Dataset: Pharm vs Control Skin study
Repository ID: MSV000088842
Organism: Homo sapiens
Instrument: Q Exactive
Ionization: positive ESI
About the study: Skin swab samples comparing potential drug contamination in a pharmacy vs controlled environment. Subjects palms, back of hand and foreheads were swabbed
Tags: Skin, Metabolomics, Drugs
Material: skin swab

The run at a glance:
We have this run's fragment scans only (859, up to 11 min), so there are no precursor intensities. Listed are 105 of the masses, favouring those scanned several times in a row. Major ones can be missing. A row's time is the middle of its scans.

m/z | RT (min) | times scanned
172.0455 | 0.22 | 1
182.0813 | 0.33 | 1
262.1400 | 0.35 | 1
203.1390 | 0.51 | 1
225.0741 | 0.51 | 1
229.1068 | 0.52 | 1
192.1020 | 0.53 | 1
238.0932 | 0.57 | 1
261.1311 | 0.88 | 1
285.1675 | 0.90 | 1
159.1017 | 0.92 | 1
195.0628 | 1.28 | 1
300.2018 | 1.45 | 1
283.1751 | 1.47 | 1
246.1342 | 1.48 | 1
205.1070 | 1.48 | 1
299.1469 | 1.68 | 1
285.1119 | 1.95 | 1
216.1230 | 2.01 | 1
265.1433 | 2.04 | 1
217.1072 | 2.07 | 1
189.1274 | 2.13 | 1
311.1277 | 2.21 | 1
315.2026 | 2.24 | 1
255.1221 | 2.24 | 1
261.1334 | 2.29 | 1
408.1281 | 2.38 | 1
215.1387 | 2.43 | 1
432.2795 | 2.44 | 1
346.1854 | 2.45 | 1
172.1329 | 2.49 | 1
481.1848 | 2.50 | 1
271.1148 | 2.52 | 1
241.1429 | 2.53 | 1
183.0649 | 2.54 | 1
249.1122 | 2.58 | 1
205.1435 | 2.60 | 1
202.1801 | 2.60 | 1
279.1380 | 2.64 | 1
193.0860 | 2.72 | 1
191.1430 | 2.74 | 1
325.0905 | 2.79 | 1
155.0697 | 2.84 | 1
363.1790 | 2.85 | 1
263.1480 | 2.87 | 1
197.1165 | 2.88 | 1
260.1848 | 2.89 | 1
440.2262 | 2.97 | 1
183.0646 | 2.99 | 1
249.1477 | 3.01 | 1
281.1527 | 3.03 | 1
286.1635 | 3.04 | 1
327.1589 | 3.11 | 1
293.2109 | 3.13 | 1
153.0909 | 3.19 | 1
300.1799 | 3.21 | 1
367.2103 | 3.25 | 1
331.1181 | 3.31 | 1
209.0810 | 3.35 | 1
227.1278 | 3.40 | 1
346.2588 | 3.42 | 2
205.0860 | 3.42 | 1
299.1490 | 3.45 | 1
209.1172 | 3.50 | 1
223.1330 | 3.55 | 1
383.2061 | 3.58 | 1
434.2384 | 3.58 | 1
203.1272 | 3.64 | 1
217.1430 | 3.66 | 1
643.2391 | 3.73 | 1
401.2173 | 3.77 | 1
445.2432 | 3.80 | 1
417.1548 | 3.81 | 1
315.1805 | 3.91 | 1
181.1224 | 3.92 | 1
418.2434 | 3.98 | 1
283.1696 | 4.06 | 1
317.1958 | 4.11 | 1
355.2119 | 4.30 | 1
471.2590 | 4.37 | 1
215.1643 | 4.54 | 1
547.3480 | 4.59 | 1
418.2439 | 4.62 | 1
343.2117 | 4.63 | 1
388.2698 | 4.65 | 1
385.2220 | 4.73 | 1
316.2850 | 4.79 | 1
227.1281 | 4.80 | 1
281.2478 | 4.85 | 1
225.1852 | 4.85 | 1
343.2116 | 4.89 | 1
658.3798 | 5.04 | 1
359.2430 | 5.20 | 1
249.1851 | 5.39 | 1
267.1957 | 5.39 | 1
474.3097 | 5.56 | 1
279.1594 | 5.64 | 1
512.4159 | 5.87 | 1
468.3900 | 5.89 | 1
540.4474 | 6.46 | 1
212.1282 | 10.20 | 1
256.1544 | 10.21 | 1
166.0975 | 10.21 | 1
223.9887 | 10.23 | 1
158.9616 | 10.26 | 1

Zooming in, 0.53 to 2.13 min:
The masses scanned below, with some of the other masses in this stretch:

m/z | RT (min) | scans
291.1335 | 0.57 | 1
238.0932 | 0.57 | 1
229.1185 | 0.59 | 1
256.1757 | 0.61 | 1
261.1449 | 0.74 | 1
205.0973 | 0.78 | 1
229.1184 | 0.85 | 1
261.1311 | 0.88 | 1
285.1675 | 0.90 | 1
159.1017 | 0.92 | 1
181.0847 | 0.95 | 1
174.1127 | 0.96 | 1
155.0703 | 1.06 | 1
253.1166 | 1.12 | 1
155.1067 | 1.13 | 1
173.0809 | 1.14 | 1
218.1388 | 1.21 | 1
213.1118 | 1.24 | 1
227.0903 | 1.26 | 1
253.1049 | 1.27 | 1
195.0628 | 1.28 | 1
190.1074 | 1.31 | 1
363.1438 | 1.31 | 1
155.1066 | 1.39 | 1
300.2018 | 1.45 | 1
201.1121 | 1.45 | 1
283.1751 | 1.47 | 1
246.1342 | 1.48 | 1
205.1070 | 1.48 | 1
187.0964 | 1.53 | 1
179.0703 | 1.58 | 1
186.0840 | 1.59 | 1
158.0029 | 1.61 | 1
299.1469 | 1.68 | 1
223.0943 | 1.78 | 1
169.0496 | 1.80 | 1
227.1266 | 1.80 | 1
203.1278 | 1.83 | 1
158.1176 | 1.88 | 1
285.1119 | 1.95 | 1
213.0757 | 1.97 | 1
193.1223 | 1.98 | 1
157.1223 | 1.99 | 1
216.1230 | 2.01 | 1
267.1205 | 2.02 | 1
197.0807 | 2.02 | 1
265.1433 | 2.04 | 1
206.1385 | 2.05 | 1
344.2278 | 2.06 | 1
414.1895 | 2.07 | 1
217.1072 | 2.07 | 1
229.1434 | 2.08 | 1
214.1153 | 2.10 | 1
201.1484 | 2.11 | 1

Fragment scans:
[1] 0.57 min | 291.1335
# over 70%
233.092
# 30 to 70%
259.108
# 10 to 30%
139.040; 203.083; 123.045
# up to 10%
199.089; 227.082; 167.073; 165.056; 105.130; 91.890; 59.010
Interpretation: Candidate ion formulas, none certain: C15H19N2O4+ 0.79. The first would be C15H18N2O4 as [M+H]+. If C15H19N2O4+: assigned product ions: 259.108 C14H15N2O3+, 233.092 C12H13N2O3+, 227.082 C13H11N2O2+, 203.083 C11H11N2O2+, 139.040 C7H7O3+, 123.045 C7H7O2+. Losses from the precursor: CH4O to 259.108.

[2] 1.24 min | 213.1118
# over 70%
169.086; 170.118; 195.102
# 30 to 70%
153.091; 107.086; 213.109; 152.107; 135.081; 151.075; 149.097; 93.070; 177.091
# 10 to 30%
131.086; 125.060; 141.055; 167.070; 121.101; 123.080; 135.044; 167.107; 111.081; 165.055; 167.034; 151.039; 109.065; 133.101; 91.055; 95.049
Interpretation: Losses from the precursor: H2O to 195.102, 2 H2O to 177.091, C2H4O2 to 153.091, CH2O2 + H2O to 149.097. Low-mass fragments fit 167.107 C10H15O2+, 152.107 C9H14NO+, 149.097 C10H13O+, 141.055 C7H9O3+, 135.081 C9H11O+, 133.101 C10H13+, 125.060 C7H9O2+, 121.101 C9H13+, 111.081 C7H11O+, 107.086 C8H11+, 95.049 C6H7O+, 93.070 C7H9+, 91.055 C7H7+.

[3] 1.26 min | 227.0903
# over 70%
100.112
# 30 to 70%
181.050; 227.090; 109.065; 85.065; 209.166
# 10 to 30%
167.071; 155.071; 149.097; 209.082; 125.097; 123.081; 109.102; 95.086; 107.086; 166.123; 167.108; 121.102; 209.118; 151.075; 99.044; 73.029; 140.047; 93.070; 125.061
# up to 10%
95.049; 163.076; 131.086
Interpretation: Ion formula probably C9H16NaO5+. Another ion of the same compound would help confirm this.
Peak formulas, by exact mass: m/z 73.029 C3H5O2+ | m/z 85.065 C5H9O+ | m/z 93.070 C7H9+ | m/z 95.049 C6H7O+ | m/z 95.086 C7H11+ | m/z 99.044 C5H7O2+ | m/z 107.086 C8H11+ | m/z 109.065 C7H9O+ | m/z 109.102 C8H13+ | m/z 125.061 C7H9O2+ | m/z 125.097 C8H13O+ | m/z 140.047 C7H8O3+• | m/z 151.075 C9H11O2+ | m/z 155.071 C8H11O3+ | m/z 167.071 C9H11O3+ | m/z 227.090 C9H16NaO5+ precursor

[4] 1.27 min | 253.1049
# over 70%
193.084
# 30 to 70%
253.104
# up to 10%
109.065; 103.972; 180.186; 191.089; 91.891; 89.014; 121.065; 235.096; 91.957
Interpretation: Likely formula C11H18O5 ([M+Na]+, ion C11H18NaO5+). A better scan would help confirm this.
Peak formulas, by exact mass: m/z 109.065 C7H9O+ | m/z 121.065 C8H9O+ | m/z 193.084 C9H14NaO3+ (C2H4O2 lost) | m/z 253.104 C11H18NaO5+ precursor

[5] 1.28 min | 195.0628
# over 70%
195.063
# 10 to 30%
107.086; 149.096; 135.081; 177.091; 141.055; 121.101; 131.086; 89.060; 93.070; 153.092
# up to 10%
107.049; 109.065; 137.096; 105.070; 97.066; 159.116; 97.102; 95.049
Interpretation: Ion formula probably C8H12NaO4+.

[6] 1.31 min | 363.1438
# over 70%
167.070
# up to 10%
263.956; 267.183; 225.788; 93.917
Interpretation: Ion formula probably C19H23O7+.
Peak formulas, by exact mass: m/z 167.070 C9H11O3+

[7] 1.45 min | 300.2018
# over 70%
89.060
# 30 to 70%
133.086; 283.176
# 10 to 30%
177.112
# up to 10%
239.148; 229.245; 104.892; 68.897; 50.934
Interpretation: Best structure, with high confidence: Hexaethylene glycol, OCCOCCOCCOCCOCCOCCO (C12H26O7, [M+NH4]+). Class: Organooxygen compounds.
Peak formulas, by exact mass: m/z 89.060 C4H9O2+ (piece *CCOCCO) | m/z 133.086 C6H13O3+ (piece *CCOCCOCCO) | m/z 239.148 C10H23O6+ (piece *OCCOCCOCCOCCOCCO) | m/z 283.176 C12H27O7+ (NH3 lost)
Candidates for C12H26O7 [M+NH4]+, with the chance of each: Hexaethylene glycol, OCCOCCOCCOCCOCCOCCO 94% | other 6%

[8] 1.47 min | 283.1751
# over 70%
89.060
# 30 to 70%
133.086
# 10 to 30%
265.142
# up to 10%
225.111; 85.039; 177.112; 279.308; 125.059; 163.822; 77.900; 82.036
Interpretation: Elutes with scan 7, and together they fit one molecule, C12H26O7, as [M+NH4]+ there and [M+H]+ here. [M+H]+ of C12H26O7; best candidate, uncertain: Hexaethylene glycol, OCCOCCOCCOCCOCCOCCO. Class: Organooxygen compounds.
Peak formulas, by exact mass: m/z 89.060 C4H9O2+ | m/z 125.059 C7H9O2+ | m/z 133.086 C6H13O3+ | m/z 177.112 C8H17O4+
Candidates for C12H26O7 [M+H]+, with the chance of each: Hexaethylene glycol, OCCOCCOCCOCCOCCOCCO 61% | other 39%

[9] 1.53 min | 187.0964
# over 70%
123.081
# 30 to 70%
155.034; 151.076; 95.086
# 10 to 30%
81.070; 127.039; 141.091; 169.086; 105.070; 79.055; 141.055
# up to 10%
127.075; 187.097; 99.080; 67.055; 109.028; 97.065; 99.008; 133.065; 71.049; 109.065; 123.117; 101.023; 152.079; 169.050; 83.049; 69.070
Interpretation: Likely formula C9H14O4 ([M+H]+, ion C9H15O4+).
Peak formulas, by exact mass: m/z 67.055 C5H7+ | m/z 79.055 C6H7+ | m/z 81.070 C6H9+ | m/z 95.086 C7H11+ (C2H4O4 lost) | m/z 99.080 C6H11O+ (C3H4O3 lost) | m/z 105.070 C8H9+ | m/z 109.028 C6H5O2+ | m/z 127.039 C6H7O3+ (C3H8O lost) | m/z 127.075 C7H11O2+ (C2H4O2 lost) | m/z 141.055 C7H9O3+ (C2H6O lost) | m/z 141.091 C8H13O2+ (CH2O2 lost) | m/z 151.076 C9H11O2+ (2 H2O lost) | m/z 169.086 C9H13O3+ (H2O lost) | m/z 187.097 C9H15O4+ precursor

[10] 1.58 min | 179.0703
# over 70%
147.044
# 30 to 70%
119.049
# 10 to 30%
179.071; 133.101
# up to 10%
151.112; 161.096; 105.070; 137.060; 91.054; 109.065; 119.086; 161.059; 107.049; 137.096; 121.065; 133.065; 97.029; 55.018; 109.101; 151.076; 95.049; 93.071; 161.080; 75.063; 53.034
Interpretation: [M+H]+ of C10H10O3; a weak lead is Methyl 4-hydroxycinnamate, COC(=O)C=Cc1ccc(O)cc1 or something close to it.
Peak formulas, by exact mass: m/z 55.018 C3H3O+ | m/z 91.054 C7H7+ (C3H4O3 lost) | m/z 95.049 C6H7O+ (C4H4O2 lost) | m/z 97.029 C5H5O2+ (C5H6O lost) | m/z 105.070 C8H9+ (C2H2O3 lost) | m/z 107.049 C7H7O+ (C3H4O2 lost) | m/z 109.065 C7H9O+ (C3H2O2 lost) | m/z 119.049 C8H7O+ (C2H4O2 lost) | m/z 121.065 C8H9O+ (C2H2O2 lost) | m/z 133.065 C9H9O+ (CH2O2 lost) | m/z 137.060 C8H9O2+ (C2H2O lost) | m/z 147.044 C9H7O2+ (CH4O lost) | m/z 151.076 C9H11O2+ (CO lost) | m/z 161.059 C10H9O2+ (H2O lost) | m/z 179.071 C10H11O3+ precursor
Candidates for C10H10O3 [M+H]+, with the chance of each: Methyl 4-hydroxycinnamate, COC(=O)C=Cc1ccc(O)cc1 39% | Coniferyl aldehyde, COc1cc(C=CC=O)ccc1O 7% | other 54%

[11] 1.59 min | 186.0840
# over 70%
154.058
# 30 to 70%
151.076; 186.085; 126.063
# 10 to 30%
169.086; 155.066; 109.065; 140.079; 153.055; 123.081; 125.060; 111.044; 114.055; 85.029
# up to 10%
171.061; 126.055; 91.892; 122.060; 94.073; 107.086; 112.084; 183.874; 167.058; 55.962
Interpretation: Composition C9H13O4+; not identified further. What was isolated is the M+1 isotope of that ion.

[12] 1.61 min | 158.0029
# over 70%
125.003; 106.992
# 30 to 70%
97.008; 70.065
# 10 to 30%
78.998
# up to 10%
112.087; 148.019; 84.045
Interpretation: No annotation.

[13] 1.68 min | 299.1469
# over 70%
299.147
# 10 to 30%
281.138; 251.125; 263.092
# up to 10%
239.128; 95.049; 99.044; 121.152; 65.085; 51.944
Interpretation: Ion formula probably C13H24NaO6+.

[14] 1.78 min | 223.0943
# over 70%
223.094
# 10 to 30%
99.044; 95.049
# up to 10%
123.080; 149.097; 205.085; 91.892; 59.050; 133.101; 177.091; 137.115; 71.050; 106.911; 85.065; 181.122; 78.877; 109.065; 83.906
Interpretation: Likely formula C10H16O4 ([M+Na]+, ion C10H16NaO4+). A better scan would help confirm this.
Peak formulas, by exact mass: m/z 59.050 C3H7O+ | m/z 71.050 C4H7O+ | m/z 85.065 C5H9O+ | m/z 95.049 C6H7O+ | m/z 99.044 C5H7O2+ | m/z 109.065 C7H9O+ | m/z 149.097 C10H13O+ | m/z 223.094 C10H16NaO4+ precursor

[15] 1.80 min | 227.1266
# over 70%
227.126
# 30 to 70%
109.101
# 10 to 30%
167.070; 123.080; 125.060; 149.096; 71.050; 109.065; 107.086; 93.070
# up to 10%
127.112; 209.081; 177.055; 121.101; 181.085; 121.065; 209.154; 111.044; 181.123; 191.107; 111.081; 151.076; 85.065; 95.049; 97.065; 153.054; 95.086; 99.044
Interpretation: Losses from the precursor: 2 H2O to 191.107, C2H6O to 181.085. Low-mass fragments fit 149.096 C10H13O+, 127.112 C8H15O+, 125.060 C7H9O2+, 121.101 C9H13+, 121.065 C8H9O+, 111.081 C7H11O+, 111.044 C6H7O2+, 109.101 C8H13+, 109.065 C7H9O+, 107.086 C8H11+, 99.044 C5H7O2+, 97.065 C6H9O+, 95.086 C7H11+, 95.049 C6H7O+, 93.070 C7H9+, 85.065 C5H9O+, 71.050 C4H7O+.

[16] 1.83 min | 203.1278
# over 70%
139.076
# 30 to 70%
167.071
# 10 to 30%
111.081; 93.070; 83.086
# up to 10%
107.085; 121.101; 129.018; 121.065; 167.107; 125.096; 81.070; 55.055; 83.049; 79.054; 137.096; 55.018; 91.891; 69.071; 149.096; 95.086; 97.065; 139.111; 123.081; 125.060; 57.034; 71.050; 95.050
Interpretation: [M+H]+ of C10H18O4; a weak lead is Sebacic acid, O=C(O)CCCCCCCCC(=O)O or something close to it.
Peak formulas, by exact mass: m/z 55.055 C4H7+ | m/z 79.054 C6H7+ | m/z 81.070 C6H9+ | m/z 83.049 C5H7O+ | m/z 83.086 C6H11+ | m/z 93.070 C7H9+ | m/z 107.085 C8H11+ | m/z 111.081 C7H11O+ (C3H8O3 lost) | m/z 121.065 C8H9O+ | m/z 121.101 C9H13+ | m/z 125.096 C8H13O+ (C2H6O3 lost) | m/z 139.076 C8H11O2+ | m/z 167.107 C10H15O2+ (2 H2O lost)
Candidates for C10H18O4 [M+H]+, with the chance of each: Sebacic acid, O=C(O)CCCCCCCCC(=O)O 44% | other 56%

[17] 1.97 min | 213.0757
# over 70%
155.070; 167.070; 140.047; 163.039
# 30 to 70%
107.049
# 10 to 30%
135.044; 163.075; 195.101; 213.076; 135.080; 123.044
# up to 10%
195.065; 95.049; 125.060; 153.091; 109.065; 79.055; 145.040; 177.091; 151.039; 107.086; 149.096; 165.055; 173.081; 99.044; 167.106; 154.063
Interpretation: [M+H]+ of C10H12O5; best candidate, uncertain: Danielone, COc1cc(C(=O)CO)cc(OC)c1O.
Peak formulas, by exact mass: m/z 95.049 C6H7O+ | m/z 107.049 C7H7O+ | m/z 109.065 C7H9O+ | m/z 123.044 C7H7O2+ (C3H6O3 lost) | m/z 125.060 C7H9O2+ (C3H4O3 lost) | m/z 135.044 C8H7O2+ (C2H6O3 lost) | m/z 135.080 C9H11O+ (CH2O4 lost) | m/z 140.047 C7H8O3+• | m/z 155.070 C8H11O3+ (C2H2O2 lost) | m/z 163.039 C9H7O3+ | m/z 167.070 C9H11O3+ (CH2O2 lost) | m/z 195.065 C10H11O4+ (H2O lost) | m/z 213.076 C10H13O5+ precursor
Candidates for C10H12O5 [M+H]+, with the chance of each: Danielone, COc1cc(C(=O)CO)cc(OC)c1O 67% | other 33%

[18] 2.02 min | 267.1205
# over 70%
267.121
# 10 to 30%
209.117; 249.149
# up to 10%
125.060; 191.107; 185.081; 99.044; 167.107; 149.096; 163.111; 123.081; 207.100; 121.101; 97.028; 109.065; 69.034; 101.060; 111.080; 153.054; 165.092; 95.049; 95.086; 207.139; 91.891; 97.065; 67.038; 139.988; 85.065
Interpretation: Ion formula probably C12H20NaO5+. A better scan would help confirm this.
Peak formulas, by exact mass: m/z 69.034 C4H5O+ | m/z 85.065 C5H9O+ | m/z 95.049 C6H7O+ | m/z 95.086 C7H11+ | m/z 97.028 C5H5O2+ | m/z 97.065 C6H9O+ | m/z 99.044 C5H7O2+ | m/z 101.060 C5H9O2+ | m/z 109.065 C7H9O+ | m/z 111.080 C7H11O+ | m/z 121.101 C9H13+ | m/z 125.060 C7H9O2+ | m/z 149.096 C10H13O+ | m/z 153.054 C8H9O3+ | m/z 163.111 C11H15O+ | m/z 165.092 C10H13O2+ | m/z 167.107 C10H15O2+ | m/z 185.081 C9H13O4+ (C3H7NaO lost) | m/z 191.107 C12H15O2+ | m/z 207.100 C10H16NaO3+ (C2H4O2 lost) | m/z 209.117 C12H17O3+ | m/z 267.121 C12H20NaO5+ precursor

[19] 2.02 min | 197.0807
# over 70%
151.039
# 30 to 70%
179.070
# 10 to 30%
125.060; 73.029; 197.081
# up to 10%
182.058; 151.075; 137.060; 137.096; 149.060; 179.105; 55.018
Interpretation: [M+H]+ of C10H12O4; best candidate, uncertain: beta-Hydroxypropiovanillone, COc1cc(C(=O)CCO)ccc1O. Class: Organooxygen compounds.
Peak formulas, by exact mass: m/z 73.029 C3H5O2+ | m/z 125.060 C7H9O2+ (C3H4O2 lost) | m/z 151.039 C8H7O3+ (C2H6O lost) | m/z 151.075 C9H11O2+ (CH2O2 lost) | m/z 179.070 C10H11O3+ (H2O lost) | m/z 197.081 C10H13O4+ precursor
Candidates for C10H12O4 [M+H]+, with the chance of each: beta-Hydroxypropiovanillone, COc1cc(C(=O)CCO)ccc1O 57% | 3-hydroxy-1-(3-hydroxy-4-methoxyphenyl)propan-1-one, COc1ccc(C(=O)CCO)cc1O 3% | other 40%

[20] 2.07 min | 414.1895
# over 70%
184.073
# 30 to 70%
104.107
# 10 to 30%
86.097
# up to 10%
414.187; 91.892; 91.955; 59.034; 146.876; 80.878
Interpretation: A weak lead: LPC 8:1;O2, C16H32NO9P, [M+H]+.
Peak formulas, by exact mass: m/z 86.097 C5H12N+ | m/z 104.107 C5H14NO+ | m/z 184.073 C5H15NO4P+ | m/z 414.187 C16H33NO9P+ precursor

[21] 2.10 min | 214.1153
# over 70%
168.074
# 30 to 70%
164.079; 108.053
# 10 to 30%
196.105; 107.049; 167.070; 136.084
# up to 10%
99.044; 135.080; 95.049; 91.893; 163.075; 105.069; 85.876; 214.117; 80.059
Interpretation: Composition C11H17O4+; not identified further. What was isolated is the M+1 isotope of that ion.

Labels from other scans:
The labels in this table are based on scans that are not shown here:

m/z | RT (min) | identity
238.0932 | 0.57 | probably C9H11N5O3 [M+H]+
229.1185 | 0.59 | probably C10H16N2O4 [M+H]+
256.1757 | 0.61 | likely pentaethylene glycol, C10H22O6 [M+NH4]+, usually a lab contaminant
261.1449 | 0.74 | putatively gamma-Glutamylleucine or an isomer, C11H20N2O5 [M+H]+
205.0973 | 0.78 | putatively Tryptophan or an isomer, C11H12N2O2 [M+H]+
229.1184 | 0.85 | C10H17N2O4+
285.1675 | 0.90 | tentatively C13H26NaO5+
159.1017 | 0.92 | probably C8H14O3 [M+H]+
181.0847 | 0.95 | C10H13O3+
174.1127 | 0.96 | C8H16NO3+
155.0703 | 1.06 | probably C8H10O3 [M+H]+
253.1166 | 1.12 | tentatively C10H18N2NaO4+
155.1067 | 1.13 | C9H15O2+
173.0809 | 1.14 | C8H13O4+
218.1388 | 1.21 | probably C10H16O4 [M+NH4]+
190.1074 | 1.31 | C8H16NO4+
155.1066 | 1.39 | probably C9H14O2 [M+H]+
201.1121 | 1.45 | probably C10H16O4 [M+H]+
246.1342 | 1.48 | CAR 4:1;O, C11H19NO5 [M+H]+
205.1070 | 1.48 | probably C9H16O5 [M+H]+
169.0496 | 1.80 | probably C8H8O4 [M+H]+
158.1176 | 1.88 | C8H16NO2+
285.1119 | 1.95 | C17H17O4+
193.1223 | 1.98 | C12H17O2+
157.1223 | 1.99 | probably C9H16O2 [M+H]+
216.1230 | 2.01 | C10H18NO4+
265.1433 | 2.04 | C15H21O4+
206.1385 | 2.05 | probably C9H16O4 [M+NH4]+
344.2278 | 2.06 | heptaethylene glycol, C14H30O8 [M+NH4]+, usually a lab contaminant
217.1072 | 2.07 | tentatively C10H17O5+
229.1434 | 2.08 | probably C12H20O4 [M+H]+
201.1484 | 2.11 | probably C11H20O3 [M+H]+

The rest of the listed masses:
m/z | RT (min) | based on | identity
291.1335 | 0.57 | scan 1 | no label
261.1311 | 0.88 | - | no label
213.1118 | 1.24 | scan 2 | no label
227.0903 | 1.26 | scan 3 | tentatively C9H16NaO5+
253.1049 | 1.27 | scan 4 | probably C11H18O5 [M+Na]+
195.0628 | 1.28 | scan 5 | tentatively C8H12NaO4+
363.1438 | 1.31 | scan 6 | tentatively C19H23O7+
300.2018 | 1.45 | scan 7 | Hexaethylene glycol, C12H26O7 [M+NH4]+, usually a lab contaminant
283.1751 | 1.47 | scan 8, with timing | probably [M+H]+ of the molecule that gives 300.2018 (Hexaethylene glycol), usually a lab contaminant
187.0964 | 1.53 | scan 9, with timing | probably [M+H-H2O]+ of the molecule that gives 205.1070 (C9H16O5)
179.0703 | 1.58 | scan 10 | tentatively Methyl 4-hydroxycinnamate or an isomer, C10H10O3 [M+H]+
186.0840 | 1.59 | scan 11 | perhaps an isotope peak of C9H13O4+
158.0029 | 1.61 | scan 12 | no label
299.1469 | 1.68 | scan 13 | tentatively C13H24NaO6+
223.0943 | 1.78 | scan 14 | probably C10H16O4 [M+Na]+
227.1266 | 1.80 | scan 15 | no label
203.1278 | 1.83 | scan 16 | tentatively Sebacic acid or an isomer, C10H18O4 [M+H]+
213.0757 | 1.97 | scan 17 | tentatively Danielone, C10H12O5 [M+H]+
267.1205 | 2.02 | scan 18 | tentatively C12H20NaO5+
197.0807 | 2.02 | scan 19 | tentatively beta-Hydroxypropiovanillone, C10H12O4 [M+H]+
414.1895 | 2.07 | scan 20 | tentatively LPC 8:1;O2, C16H32NO9P [M+H]+
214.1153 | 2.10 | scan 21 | perhaps an isotope peak of C11H17O4+

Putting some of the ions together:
- At 1.45 min, 2 masses probably come from one molecule, Hexaethylene glycol (C12H26O7), usually a lab contaminant: 300.2018 [M+NH4]+ and 283.1751 [M+H]+.
- At 1.48 min, 2 masses probably come from one molecule, C9H16O5: 205.1070 [M+H]+ and 187.0964 [M+H-H2O]+.